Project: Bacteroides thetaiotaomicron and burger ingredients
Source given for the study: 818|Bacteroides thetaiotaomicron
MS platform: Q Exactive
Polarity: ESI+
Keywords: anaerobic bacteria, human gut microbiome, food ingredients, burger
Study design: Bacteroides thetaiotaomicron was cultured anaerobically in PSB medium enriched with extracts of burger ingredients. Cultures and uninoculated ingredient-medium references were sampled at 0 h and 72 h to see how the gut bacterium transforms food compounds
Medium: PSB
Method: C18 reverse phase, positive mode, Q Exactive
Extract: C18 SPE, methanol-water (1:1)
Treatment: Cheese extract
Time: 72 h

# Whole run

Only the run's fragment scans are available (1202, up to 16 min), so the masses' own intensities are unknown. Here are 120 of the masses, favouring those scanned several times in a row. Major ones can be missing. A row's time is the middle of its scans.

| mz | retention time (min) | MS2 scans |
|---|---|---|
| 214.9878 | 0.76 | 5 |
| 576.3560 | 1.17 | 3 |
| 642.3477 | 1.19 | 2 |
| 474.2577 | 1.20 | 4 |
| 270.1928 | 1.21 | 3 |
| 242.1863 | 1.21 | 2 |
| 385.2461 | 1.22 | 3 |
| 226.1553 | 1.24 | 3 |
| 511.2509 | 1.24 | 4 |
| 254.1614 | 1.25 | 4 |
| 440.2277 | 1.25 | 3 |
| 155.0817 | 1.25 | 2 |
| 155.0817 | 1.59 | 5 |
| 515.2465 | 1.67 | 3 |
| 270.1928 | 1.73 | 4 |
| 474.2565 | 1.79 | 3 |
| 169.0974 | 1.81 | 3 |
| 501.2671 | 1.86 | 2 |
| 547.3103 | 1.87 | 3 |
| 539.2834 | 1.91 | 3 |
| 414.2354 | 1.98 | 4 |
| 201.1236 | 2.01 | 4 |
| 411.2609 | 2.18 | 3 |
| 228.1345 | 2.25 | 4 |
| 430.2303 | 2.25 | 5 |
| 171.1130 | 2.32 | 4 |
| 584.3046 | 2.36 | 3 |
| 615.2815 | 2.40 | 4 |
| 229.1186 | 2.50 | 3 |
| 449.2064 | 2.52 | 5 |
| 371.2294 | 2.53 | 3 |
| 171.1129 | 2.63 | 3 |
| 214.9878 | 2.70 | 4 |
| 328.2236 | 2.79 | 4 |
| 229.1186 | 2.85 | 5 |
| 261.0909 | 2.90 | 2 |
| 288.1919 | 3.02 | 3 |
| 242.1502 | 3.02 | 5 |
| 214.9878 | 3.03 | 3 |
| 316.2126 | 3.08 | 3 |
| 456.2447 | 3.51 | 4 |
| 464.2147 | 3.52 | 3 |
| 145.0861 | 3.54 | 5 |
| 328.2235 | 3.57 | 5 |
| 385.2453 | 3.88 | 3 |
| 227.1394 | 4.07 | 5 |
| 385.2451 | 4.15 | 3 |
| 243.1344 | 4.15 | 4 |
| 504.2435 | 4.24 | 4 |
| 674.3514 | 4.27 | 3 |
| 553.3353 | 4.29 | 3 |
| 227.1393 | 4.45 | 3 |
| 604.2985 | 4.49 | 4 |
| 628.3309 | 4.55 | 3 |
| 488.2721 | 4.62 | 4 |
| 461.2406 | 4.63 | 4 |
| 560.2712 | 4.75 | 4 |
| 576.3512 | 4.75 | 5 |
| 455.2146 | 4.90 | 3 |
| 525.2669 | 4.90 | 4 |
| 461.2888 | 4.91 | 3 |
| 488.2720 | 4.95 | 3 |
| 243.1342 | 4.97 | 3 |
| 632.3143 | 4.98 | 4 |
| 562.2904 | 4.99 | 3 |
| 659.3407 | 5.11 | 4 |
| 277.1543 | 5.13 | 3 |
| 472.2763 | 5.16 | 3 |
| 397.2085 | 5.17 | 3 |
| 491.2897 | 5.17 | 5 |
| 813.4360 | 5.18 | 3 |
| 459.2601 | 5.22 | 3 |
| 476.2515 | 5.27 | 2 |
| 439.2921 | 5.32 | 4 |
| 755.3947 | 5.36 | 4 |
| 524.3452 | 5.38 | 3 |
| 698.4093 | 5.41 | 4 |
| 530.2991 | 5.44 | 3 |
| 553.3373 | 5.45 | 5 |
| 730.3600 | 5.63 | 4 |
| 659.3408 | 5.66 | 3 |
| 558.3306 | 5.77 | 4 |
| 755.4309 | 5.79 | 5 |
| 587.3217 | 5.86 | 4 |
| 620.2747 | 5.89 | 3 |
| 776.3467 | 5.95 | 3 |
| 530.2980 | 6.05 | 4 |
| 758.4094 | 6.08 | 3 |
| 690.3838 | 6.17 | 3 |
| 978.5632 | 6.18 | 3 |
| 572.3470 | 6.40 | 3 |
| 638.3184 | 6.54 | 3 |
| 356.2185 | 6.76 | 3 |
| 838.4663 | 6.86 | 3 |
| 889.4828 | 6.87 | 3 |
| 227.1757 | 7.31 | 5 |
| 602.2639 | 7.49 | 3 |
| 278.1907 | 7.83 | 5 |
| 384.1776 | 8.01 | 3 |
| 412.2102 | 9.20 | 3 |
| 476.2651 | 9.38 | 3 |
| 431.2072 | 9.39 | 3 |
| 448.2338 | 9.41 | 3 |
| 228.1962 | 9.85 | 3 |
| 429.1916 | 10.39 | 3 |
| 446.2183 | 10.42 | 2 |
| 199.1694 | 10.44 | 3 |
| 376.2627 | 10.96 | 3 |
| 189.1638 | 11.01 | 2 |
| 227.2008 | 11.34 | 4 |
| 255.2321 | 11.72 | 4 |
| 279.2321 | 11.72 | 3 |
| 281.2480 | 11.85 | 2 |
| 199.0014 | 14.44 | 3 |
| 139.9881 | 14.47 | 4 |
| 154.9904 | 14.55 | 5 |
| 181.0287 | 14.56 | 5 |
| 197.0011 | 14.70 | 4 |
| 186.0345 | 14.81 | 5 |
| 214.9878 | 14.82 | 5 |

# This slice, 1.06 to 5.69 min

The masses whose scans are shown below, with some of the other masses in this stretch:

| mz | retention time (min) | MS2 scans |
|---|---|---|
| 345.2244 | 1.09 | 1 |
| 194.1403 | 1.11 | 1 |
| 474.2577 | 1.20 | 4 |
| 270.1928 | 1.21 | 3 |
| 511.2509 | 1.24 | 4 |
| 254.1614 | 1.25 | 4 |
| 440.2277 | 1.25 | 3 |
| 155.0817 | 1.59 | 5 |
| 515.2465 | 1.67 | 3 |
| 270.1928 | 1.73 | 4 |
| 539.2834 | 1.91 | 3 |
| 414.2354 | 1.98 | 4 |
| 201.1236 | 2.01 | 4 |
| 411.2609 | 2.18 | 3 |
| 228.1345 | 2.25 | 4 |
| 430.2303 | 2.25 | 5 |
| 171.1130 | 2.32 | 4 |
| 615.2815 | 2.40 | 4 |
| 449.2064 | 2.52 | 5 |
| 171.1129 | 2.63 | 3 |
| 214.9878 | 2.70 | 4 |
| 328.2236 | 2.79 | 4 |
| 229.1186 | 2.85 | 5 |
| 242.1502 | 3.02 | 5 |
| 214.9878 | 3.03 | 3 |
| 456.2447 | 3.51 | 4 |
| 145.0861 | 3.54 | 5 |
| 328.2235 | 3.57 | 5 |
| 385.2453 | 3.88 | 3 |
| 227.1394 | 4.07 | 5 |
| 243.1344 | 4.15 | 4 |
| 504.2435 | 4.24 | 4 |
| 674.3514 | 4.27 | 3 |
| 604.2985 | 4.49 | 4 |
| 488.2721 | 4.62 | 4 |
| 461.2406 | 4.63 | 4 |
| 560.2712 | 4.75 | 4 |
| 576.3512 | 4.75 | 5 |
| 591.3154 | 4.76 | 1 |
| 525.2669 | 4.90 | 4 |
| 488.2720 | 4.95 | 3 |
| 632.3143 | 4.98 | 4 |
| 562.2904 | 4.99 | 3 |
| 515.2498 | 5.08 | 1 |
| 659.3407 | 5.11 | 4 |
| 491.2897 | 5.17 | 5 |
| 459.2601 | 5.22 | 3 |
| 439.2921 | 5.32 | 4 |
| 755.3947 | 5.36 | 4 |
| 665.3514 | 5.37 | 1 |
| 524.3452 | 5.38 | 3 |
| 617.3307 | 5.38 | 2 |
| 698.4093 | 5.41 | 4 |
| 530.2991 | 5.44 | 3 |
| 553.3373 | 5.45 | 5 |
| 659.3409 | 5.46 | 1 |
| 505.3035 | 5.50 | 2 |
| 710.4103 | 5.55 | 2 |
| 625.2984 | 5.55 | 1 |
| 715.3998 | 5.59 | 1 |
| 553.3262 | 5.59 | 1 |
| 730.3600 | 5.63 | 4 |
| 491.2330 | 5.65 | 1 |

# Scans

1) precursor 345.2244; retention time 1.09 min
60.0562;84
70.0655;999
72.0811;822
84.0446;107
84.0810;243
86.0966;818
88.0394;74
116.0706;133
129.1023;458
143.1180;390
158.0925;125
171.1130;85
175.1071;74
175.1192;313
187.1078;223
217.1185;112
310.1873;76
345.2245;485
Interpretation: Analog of isoleucylarginine (CCC(C)C(N)C(=O)NC(CCCN=C(N)N)C(=O)O); mass difference +57.0215, +C2H3NO. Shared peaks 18, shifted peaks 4. That gives C14H28N6O4 ([M+H]+). The link is tentative.
Peaks: m/z 70.0655 C4H8N+; m/z 72.0811 C4H10N+; m/z 84.0446 C4H6NO+; m/z 84.0810 C5H10N+; m/z 86.0966 C5H12N+; m/z 116.0706 C5H10NO2+; m/z 129.1023 C6H13N2O+; m/z 143.1180 C7H15N2O+; m/z 158.0925 C6H12N3O2+; m/z 175.1192 C6H15N4O2+; m/z 187.1078 C8H15N2O3+; m/z 310.1873 C14H24N5O3+; m/z 345.2245 precursor

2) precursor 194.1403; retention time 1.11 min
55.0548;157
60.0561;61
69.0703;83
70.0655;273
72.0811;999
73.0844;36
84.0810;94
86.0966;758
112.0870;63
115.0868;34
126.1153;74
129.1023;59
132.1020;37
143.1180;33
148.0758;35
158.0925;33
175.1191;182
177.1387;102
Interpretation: Level 4: C9H15N5 | [M+H]+.
Peaks: m/z 55.0548 C4H7+; m/z 69.0703 C5H9+; m/z 70.0655 C4H8N+; m/z 72.0811 C4H10N+; m/z 84.0810 C5H10N+; m/z 86.0966 C5H12N+; m/z 112.0870 C5H10N3+

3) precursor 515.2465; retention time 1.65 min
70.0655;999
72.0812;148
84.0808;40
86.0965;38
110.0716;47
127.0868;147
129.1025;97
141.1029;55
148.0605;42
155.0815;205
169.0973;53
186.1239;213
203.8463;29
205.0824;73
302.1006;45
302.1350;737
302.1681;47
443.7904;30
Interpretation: Ion C21H35N6O9+, likely [M+H]+ of C21H34N6O9; structure open.
Peaks: m/z 70.0655 C4H8N+; m/z 72.0812 C4H10N+; m/z 110.0716 C5H8N3+; m/z 127.0868 C6H11N2O+; m/z 129.1025 C6H13N2O+; m/z 141.1029 C7H13N2O+; m/z 148.0605 C5H10NO4+; m/z 155.0815 C7H11N2O2+; m/z 169.0973 C8H13N2O2+; m/z 186.1239 C8H16N3O2+; m/z 205.0824 C7H13N2O5+; m/z 302.1350 C12H20N3O6+; m/z 302.1681 C8H24N5O7+
Structure candidates for C21H34N6O9 [M+H]+, most likely first: 21% CC(C)C(NC(=O)C(N)CC(N)=O)C(=O)N1CCCC1C(=O)NCC(=O)NC(CCC(=O)O)C(=O)O (in silico); 79% none of these

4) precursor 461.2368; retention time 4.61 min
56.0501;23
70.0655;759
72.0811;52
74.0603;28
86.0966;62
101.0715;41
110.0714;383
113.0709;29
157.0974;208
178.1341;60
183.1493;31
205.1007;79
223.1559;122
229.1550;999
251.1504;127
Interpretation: The ion is C21H34N4NaO6+. This ion alone may not settle the call.
Peaks: m/z 70.0655 C4H8N+; m/z 72.0811 C4H10N+; m/z 86.0966 C5H12N+; m/z 101.0715 C4H9N2O+; m/z 110.0714 C5H8N3+; m/z 157.0974 C7H13N2O2+; m/z 178.1341 C10H16N3+; m/z 205.1007 C16H13+; m/z 223.1559 C11H19N4O+; m/z 229.1550 C11H21N2O3+; m/z 251.1504 C12H19N4O2+

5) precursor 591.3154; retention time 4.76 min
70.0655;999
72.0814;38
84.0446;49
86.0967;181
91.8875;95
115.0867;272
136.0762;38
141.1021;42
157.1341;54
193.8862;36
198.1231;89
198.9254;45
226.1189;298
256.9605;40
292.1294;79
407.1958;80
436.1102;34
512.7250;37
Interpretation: Ion C28H43N6O8+, likely [M+H]+ of C28H42N6O8; structure open. Class: Polypeptides.
Peaks: m/z 70.0655 C4H8N+; m/z 84.0446 C4H6NO+; m/z 86.0967 C5H12N+; m/z 115.0867 C5H11N2O+; m/z 141.1021 C7H13N2O+; m/z 157.1341 C8H17N2O+; m/z 198.1231 C9H16N3O2+; m/z 226.1189 C10H16N3O3+; m/z 292.1294 C14H18N3O4+
Structure candidates for C28H42N6O8 [M+H]+, most likely first: 9% CCC(C)C(NC(=O)C(C)N)C(=O)N1CCCC1C(=O)NC(CCC(N)=O)C(=O)NC(Cc1ccc(O)cc1)C(=O)O (in silico); 3% CC(C)CC(NC(=O)C(C)N)C(=O)N1CCCC1C(=O)NC(CCC(N)=O)C(=O)NC(Cc1ccc(O)cc1)C(=O)O (in silico); 88% none of these

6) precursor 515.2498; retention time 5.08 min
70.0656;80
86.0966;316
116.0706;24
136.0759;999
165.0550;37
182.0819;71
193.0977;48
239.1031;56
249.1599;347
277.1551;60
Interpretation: The ion is C26H35N4O7+.
Peaks: m/z 70.0656 C4H8N+; m/z 86.0966 C5H12N+; m/z 136.0759 C8H10NO+; m/z 182.0819 C9H12NO3+; m/z 193.0977 C10H13N2O2+; m/z 239.1031 C11H15N2O4+; m/z 249.1599 C14H21N2O2+; m/z 277.1551 C15H21N2O3+

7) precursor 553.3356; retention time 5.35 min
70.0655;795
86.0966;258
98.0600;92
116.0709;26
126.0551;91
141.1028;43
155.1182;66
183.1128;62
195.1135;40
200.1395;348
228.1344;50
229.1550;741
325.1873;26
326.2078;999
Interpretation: Tentatively CCC(C)C(NC(=O)C(N)CC(N)=O)C(=O)N1CCCC1C(=O)N1CCCC1C(=O)NC(CC(C)C)C(=O)O or a related isomer (C26H44N6O7, [M+H]+). Class: Polypeptides. This scan alone may not settle the call.
Peaks: m/z 70.0655 C4H8N+; m/z 86.0966 C5H12N+; m/z 98.0600 C5H8NO+; m/z 126.0551 C6H8NO2+; m/z 141.1028 C7H13N2O+; m/z 155.1182 C8H15N2O+; m/z 183.1128 C9H15N2O2+; m/z 200.1395 C9H18N3O2+; m/z 228.1344 C10H18N3O3+; m/z 229.1550 C11H21N2O3+; m/z 326.2078 C16H28N3O4+

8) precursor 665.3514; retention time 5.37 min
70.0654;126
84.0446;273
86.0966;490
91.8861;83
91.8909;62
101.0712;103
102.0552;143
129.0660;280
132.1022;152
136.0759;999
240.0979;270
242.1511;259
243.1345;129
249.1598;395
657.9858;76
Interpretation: Ion C31H49N6O10+, likely [M+H]+ of C31H48N6O10; structure open.
Peaks: m/z 70.0654 C4H8N+; m/z 84.0446 C4H6NO+; m/z 86.0966 C5H12N+; m/z 101.0712 C4H9N2O+; m/z 102.0552 C4H8NO2+; m/z 129.0660 C5H9N2O2+; m/z 132.1022 C6H14NO2+; m/z 136.0759 C8H10NO+; m/z 240.0979 C10H14N3O4+; m/z 242.1511 C11H20N3O3+; m/z 243.1345 C11H19N2O4+; m/z 249.1598 C14H21N2O2+

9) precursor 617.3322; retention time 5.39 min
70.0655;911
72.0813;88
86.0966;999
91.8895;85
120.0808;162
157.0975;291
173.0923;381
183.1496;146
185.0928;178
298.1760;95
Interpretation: The ion is C30H45N6O8+. Class: Polypeptides. This scan alone may not settle the call.
Peaks: m/z 70.0655 C4H8N+; m/z 72.0813 C4H10N+; m/z 86.0966 C5H12N+; m/z 120.0808 C8H10N+; m/z 157.0975 C7H13N2O2+; m/z 173.0923 C7H13N2O3+; m/z 183.1496 C10H19N2O+; m/z 185.0928 C8H13N2O3+; m/z 298.1760 C14H24N3O4+

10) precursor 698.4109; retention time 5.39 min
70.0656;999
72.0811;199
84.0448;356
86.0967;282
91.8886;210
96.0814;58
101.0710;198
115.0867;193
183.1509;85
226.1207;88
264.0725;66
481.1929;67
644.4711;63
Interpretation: Ion C32H56N7O10+, likely [M+H]+ of C32H55N7O10; structure open. This scan alone may not settle the call.
Peaks: m/z 70.0656 C4H8N+; m/z 72.0811 C4H10N+; m/z 84.0448 C4H6NO+; m/z 86.0967 C5H12N+; m/z 96.0814 C6H10N+; m/z 101.0710 C4H9N2O+; m/z 115.0867 C5H11N2O+; m/z 481.1929 C21H29N4O9+

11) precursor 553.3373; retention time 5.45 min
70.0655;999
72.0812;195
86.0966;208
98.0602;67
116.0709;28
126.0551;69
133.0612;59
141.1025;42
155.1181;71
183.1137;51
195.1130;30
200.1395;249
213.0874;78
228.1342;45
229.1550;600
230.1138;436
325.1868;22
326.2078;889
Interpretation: Fragments with one fitting formula: 155.1181 C8H15N2O+, 126.0551 C6H8NO2+, 98.0602 C5H8NO+, 86.0966 C5H12N+, 72.0812 C4H10N+, 70.0655 C4H8N+. No confident formula. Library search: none.

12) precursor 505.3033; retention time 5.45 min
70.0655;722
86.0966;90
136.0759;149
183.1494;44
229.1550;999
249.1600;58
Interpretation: Tentatively CCC(C)C(NC(=O)C1CCCN1C(=O)C(NC(=O)C(N)Cc1ccc(O)cc1)C(C)CC)C(=O)O or a related isomer (C26H40N4O6, [M+H]+).
Peaks: m/z 70.0655 C4H8N+; m/z 86.0966 C5H12N+; m/z 136.0759 C8H10NO+; m/z 183.1494 C10H19N2O+; m/z 229.1550 C11H21N2O3+; m/z 249.1600 C14H21N2O2+

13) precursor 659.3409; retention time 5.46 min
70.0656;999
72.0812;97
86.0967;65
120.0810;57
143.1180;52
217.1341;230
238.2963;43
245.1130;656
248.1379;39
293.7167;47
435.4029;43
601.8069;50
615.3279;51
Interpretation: [M+H]+ of C32H46N6O9; probably CC(NC(=O)C(N)C(C)C)C(=O)N1CCCC1C(=O)NC(Cc1ccccc1)C(=O)N1CCCC1C(=O)NC(CCC(=O)O)C(=O)O or a near isomer.
Peaks: m/z 70.0656 C4H8N+; m/z 72.0812 C4H10N+; m/z 86.0967 C5H12N+; m/z 120.0810 C8H10N+; m/z 143.1180 C7H15N2O+; m/z 217.1341 C13H17N2O+; m/z 245.1130 C10H17N2O5+

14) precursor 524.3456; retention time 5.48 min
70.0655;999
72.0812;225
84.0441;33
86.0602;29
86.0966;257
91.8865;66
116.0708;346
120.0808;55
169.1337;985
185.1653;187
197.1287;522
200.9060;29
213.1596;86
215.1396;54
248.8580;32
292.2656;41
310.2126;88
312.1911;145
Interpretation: Tentatively CC(C)CC(NC(=O)C(N)C(C)C)C(=O)N1CCCC1C(=O)NC(C(=O)N1CCCC1C(=O)O)C(C)C or a related isomer (C26H45N5O6, [M+H]+). Class: Polypeptides.
Peaks: m/z 70.0655 C4H8N+; m/z 72.0812 C4H10N+; m/z 86.0966 C5H12N+; m/z 116.0708 C5H10NO2+; m/z 120.0808 C8H10N+; m/z 169.1337 C9H17N2O+; m/z 185.1653 C10H21N2O+; m/z 197.1287 C10H17N2O2+; m/z 213.1596 C11H21N2O2+; m/z 215.1396 C10H19N2O3+; m/z 310.2126 C16H28N3O3+; m/z 312.1911 C15H26N3O4+

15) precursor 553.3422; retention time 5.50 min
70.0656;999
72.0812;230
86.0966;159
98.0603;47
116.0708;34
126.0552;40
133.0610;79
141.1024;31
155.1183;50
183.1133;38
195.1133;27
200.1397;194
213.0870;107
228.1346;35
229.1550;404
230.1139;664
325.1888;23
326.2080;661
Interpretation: Fragments with one fitting formula: 155.1183 C8H15N2O+, 86.0966 C5H12N+, 72.0812 C4H10N+, 70.0656 C4H8N+. Ranked ion formulas (unconfirmed): C28H49N4O5S+, score 0.28. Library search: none.

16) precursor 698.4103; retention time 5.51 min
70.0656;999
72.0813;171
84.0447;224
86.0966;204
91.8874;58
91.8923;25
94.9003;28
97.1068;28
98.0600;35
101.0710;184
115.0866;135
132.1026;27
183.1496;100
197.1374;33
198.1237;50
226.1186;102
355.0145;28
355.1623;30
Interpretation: The ion is C32H56N7O10+. This scan alone may not settle the call.
Peaks: m/z 70.0656 C4H8N+; m/z 72.0813 C4H10N+; m/z 84.0447 C4H6NO+; m/z 86.0966 C5H12N+; m/z 101.0710 C4H9N2O+; m/z 115.0866 C5H11N2O+; m/z 183.1496 C10H19N2O+; m/z 198.1237 C9H16N3O2+; m/z 226.1186 C10H16N3O3+

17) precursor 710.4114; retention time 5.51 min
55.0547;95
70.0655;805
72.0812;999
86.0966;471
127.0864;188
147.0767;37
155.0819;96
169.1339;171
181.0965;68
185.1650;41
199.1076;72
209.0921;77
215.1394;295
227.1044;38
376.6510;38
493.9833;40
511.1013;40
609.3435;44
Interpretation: [M+H]+ of C33H55N7O10; probably CC(C)CC(NC(=O)C(NC(=O)C1CCCN1C(=O)C(N)CCC(=O)O)C(C)C)C(=O)NCC(=O)N1CCCC1C(=O)NC(C(=O)O)C(C)C or a near isomer.
Peaks: m/z 55.0547 C4H7+; m/z 70.0655 C4H8N+; m/z 72.0812 C4H10N+; m/z 86.0966 C5H12N+; m/z 127.0864 C6H11N2O+; m/z 155.0819 C7H11N2O2+; m/z 169.1339 C9H17N2O+; m/z 181.0965 C9H13N2O2+; m/z 185.1650 C10H21N2O+; m/z 199.1076 C9H15N2O3+; m/z 209.0921 C10H13N2O3+; m/z 215.1394 C10H19N2O3+

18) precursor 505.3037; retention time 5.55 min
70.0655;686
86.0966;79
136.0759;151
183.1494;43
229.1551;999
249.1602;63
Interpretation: Tentatively CCC(C)C(NC(=O)C1CCCN1C(=O)C(NC(=O)C(N)Cc1ccc(O)cc1)C(C)CC)C(=O)O or a related isomer (C26H40N4O6, [M+H]+).
Peaks: m/z 70.0655 C4H8N+; m/z 86.0966 C5H12N+; m/z 136.0759 C8H10NO+; m/z 183.1494 C10H19N2O+; m/z 229.1551 C11H21N2O3+; m/z 249.1602 C14H21N2O2+

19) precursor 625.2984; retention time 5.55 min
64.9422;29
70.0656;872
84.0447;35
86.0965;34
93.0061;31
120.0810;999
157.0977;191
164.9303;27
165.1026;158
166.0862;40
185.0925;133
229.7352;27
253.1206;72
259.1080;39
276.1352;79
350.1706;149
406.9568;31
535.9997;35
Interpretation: Tentatively NC(=O)CCC(NC(=O)C(N)Cc1ccccc1)C(=O)N1CCCC1C(=O)NC(CO)C(=O)NC(Cc1ccccc1)C(=O)O or a related isomer (C31H40N6O8, [M+H]+).
Peaks: m/z 70.0656 C4H8N+; m/z 120.0810 C8H10N+; m/z 157.0977 C7H13N2O2+; m/z 165.1026 C9H13N2O+; m/z 166.0862 C9H12NO2+; m/z 185.0925 C8H13N2O3+; m/z 253.1206 C13H13N6+; m/z 276.1352 C14H18N3O3+; m/z 350.1706 C17H24N3O5+

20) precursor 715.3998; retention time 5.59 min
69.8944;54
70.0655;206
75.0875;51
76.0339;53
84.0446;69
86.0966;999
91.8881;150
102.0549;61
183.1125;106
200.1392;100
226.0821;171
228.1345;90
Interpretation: Best ion formula, uncertain: C31H55N8O11+.
Peaks: m/z 70.0655 C4H8N+; m/z 84.0446 C4H6NO+; m/z 86.0966 C5H12N+; m/z 102.0549 C4H8NO2+; m/z 183.1125 C9H15N2O2+; m/z 200.1392 C9H18N3O2+; m/z 226.0821 C9H12N3O4+; m/z 228.1345 C10H18N3O3+

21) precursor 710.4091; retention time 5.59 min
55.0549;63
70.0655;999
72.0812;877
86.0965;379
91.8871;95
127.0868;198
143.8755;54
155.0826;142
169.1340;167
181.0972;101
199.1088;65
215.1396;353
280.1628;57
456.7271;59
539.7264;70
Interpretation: [M+H]+ of C33H55N7O10; probably CC(C)CC(NC(=O)C(NC(=O)C1CCCN1C(=O)C(N)CCC(=O)O)C(C)C)C(=O)NCC(=O)N1CCCC1C(=O)NC(C(=O)O)C(C)C or a near isomer.
Peaks: m/z 55.0549 C4H7+; m/z 70.0655 C4H8N+; m/z 72.0812 C4H10N+; m/z 86.0965 C5H12N+; m/z 127.0868 C6H11N2O+; m/z 155.0826 C7H11N2O2+; m/z 169.1340 C9H17N2O+; m/z 181.0972 C9H13N2O2+; m/z 199.1088 C9H15N2O3+; m/z 215.1396 C10H19N2O3+; m/z 280.1628 C9H22N5O5+

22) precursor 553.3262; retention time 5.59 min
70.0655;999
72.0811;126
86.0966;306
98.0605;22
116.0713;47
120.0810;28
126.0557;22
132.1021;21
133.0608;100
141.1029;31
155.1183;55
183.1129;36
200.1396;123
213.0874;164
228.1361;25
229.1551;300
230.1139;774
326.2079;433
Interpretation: Fragments with one fitting formula: 155.1183 C8H15N2O+, 86.0966 C5H12N+, 72.0811 C4H10N+, 70.0655 C4H8N+. No confident formula. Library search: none.

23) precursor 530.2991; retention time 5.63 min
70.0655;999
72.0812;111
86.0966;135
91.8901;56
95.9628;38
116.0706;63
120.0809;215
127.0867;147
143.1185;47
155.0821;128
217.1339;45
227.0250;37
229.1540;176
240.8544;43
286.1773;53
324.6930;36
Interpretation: Tentatively CCC(C)C(NC(=O)C1CCCN1C(=O)CNC(=O)C1CCCN1C(=O)C(N)Cc1ccccc1)C(=O)O or a related isomer (C27H39N5O6, [M+H]+). Class: Polypeptides.
Peaks: m/z 70.0655 C4H8N+; m/z 72.0812 C4H10N+; m/z 86.0966 C5H12N+; m/z 116.0706 C5H10NO2+; m/z 120.0809 C8H10N+; m/z 127.0867 C6H11N2O+; m/z 143.1185 C7H15N2O+; m/z 155.0821 C7H11N2O2+; m/z 217.1339 C13H17N2O+; m/z 286.1773 C13H24N3O4+
Structure candidates for C27H39N5O6 [M+H]+, most likely first: 40% CCC(C)C(NC(=O)C1CCCN1C(=O)CNC(=O)C1CCCN1C(=O)C(N)Cc1ccccc1)C(=O)O; 4% CC(C)CC(NC(=O)C1CCCN1C(=O)CNC(=O)C1CCCN1C(=O)C(N)Cc1ccccc1)C(=O)O (in silico); 56% none of these

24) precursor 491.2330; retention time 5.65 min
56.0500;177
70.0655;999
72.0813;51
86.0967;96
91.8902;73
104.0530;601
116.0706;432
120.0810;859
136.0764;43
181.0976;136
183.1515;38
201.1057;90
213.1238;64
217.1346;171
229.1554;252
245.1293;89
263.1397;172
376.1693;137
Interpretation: Ion C24H35N4O5S+, likely [M+H]+ of C24H34N4O5S; structure open.
Peaks: m/z 56.0500 C3H6N+; m/z 70.0655 C4H8N+; m/z 72.0813 C4H10N+; m/z 86.0967 C5H12N+; m/z 104.0530 C4H10NS+; m/z 116.0706 C5H10NO2+; m/z 120.0810 C8H10N+; m/z 136.0764 C8H10NO+; m/z 181.0976 C9H13N2O2+; m/z 201.1057 C9H17N2OS+; m/z 213.1238 C10H17N2O3+; m/z 217.1346 C13H17N2O+; m/z 229.1554 C11H21N2O3+; m/z 245.1293 C14H17N2O2+; m/z 263.1397 C14H19N2O3+; m/z 376.1693 C19H26N3O3S+
Structure candidates for C24H34N4O5S [M+H]+, most likely first: 19% CSCCC(N)C(=O)NC(Cc1ccccc1)C(=O)N1CCCC1C(=O)N1CCCC1C(=O)O (in silico); 81% none of these

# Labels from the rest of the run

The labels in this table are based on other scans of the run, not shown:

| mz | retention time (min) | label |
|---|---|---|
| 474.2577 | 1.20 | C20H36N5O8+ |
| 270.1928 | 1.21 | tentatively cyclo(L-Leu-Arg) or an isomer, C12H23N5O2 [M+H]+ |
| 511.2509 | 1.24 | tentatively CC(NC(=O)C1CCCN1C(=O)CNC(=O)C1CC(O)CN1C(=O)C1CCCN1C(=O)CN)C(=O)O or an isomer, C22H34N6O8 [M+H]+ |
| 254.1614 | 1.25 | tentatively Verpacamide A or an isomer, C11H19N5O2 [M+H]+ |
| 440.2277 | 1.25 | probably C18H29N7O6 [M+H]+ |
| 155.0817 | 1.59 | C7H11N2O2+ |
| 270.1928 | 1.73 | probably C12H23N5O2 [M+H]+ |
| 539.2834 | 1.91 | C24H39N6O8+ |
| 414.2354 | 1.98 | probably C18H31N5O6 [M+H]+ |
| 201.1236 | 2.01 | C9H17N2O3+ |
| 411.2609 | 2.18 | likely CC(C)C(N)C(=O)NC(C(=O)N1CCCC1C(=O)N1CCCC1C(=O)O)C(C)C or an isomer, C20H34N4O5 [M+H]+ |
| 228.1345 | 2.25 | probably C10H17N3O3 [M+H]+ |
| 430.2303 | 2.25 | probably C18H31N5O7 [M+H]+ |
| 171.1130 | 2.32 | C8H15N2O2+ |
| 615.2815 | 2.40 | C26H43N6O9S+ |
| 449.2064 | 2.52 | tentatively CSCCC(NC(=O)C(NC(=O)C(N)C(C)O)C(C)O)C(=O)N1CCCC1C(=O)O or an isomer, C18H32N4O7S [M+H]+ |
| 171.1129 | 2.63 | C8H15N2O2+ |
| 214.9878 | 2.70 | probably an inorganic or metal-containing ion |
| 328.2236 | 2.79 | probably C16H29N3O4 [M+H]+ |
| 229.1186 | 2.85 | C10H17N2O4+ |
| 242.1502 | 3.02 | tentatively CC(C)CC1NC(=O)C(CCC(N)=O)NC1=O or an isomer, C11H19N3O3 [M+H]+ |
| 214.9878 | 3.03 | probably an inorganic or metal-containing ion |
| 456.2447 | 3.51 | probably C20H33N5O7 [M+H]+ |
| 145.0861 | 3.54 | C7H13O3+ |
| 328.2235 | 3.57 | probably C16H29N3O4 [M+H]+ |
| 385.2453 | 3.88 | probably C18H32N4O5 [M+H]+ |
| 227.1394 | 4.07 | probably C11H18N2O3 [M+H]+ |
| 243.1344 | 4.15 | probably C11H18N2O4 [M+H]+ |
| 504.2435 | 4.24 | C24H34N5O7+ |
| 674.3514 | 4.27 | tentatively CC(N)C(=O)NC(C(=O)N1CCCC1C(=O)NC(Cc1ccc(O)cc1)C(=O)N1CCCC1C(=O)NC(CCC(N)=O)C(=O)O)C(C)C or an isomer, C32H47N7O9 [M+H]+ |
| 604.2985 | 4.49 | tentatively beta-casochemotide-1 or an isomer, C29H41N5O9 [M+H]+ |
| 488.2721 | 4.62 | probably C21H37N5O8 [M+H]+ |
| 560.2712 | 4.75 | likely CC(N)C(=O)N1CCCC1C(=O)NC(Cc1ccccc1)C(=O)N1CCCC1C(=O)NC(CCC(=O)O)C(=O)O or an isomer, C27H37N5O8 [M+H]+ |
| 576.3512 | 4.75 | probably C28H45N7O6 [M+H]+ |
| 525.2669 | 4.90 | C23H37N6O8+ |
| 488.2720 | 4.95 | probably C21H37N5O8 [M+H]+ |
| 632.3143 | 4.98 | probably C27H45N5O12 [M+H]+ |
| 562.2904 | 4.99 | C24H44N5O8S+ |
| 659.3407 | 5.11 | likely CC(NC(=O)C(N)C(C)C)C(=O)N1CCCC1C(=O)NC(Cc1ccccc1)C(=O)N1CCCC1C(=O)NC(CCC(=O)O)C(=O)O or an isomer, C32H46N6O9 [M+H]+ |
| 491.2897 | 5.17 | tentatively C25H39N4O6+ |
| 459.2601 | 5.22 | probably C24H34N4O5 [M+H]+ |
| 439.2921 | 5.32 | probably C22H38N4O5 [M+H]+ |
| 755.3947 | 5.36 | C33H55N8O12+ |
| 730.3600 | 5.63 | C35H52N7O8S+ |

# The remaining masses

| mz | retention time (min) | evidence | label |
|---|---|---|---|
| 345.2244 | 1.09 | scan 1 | probably C14H28N6O4 [M+H]+ |
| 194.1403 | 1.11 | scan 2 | probably C9H15N5 [M+H]+ |
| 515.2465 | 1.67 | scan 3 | probably C21H34N6O9 [M+H]+ |
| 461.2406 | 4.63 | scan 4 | probably C21H34N4NaO6+ |
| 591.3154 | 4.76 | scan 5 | probably C28H42N6O8 [M+H]+ |
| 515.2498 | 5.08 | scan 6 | C26H35N4O7+ |
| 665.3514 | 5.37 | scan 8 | probably C31H48N6O10 [M+H]+ |
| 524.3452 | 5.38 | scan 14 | tentatively CC(C)CC(NC(=O)C(N)C(C)C)C(=O)N1CCCC1C(=O)NC(C(=O)N1CCCC1C(=O)O)C(C)C or an isomer, C26H45N5O6 [M+H]+ |
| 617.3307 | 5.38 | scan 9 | probably C30H45N6O8+ |
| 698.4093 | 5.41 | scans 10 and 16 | probably C32H55N7O10 [M+H]+ |
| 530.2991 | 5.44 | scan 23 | tentatively CCC(C)C(NC(=O)C1CCCN1C(=O)CNC(=O)C1CCCN1C(=O)C(N)Cc1ccccc1)C(=O)O or an isomer, C27H39N5O6 [M+H]+ |
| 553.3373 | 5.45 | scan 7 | tentatively CCC(C)C(NC(=O)C(N)CC(N)=O)C(=O)N1CCCC1C(=O)N1CCCC1C(=O)NC(CC(C)C)C(=O)O or an isomer, C26H44N6O7 [M+H]+ |
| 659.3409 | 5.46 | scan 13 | likely CC(NC(=O)C(N)C(C)C)C(=O)N1CCCC1C(=O)NC(Cc1ccccc1)C(=O)N1CCCC1C(=O)NC(CCC(=O)O)C(=O)O or an isomer, C32H46N6O9 [M+H]+ |
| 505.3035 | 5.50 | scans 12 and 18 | tentatively CCC(C)C(NC(=O)C1CCCN1C(=O)C(NC(=O)C(N)Cc1ccc(O)cc1)C(C)CC)C(=O)O or an isomer, C26H40N4O6 [M+H]+ |
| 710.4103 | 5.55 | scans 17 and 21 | likely CC(C)CC(NC(=O)C(NC(=O)C1CCCN1C(=O)C(N)CCC(=O)O)C(C)C)C(=O)NCC(=O)N1CCCC1C(=O)NC(C(=O)O)C(C)C or an isomer, C33H55N7O10 [M+H]+ |
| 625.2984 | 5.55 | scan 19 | tentatively NC(=O)CCC(NC(=O)C(N)Cc1ccccc1)C(=O)N1CCCC1C(=O)NC(CO)C(=O)NC(Cc1ccccc1)C(=O)O or an isomer, C31H40N6O8 [M+H]+ |
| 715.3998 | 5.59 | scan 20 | tentatively C31H55N8O11+ |
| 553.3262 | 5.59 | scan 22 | not assigned |
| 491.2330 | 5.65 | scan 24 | probably C24H34N4O5S [M+H]+ |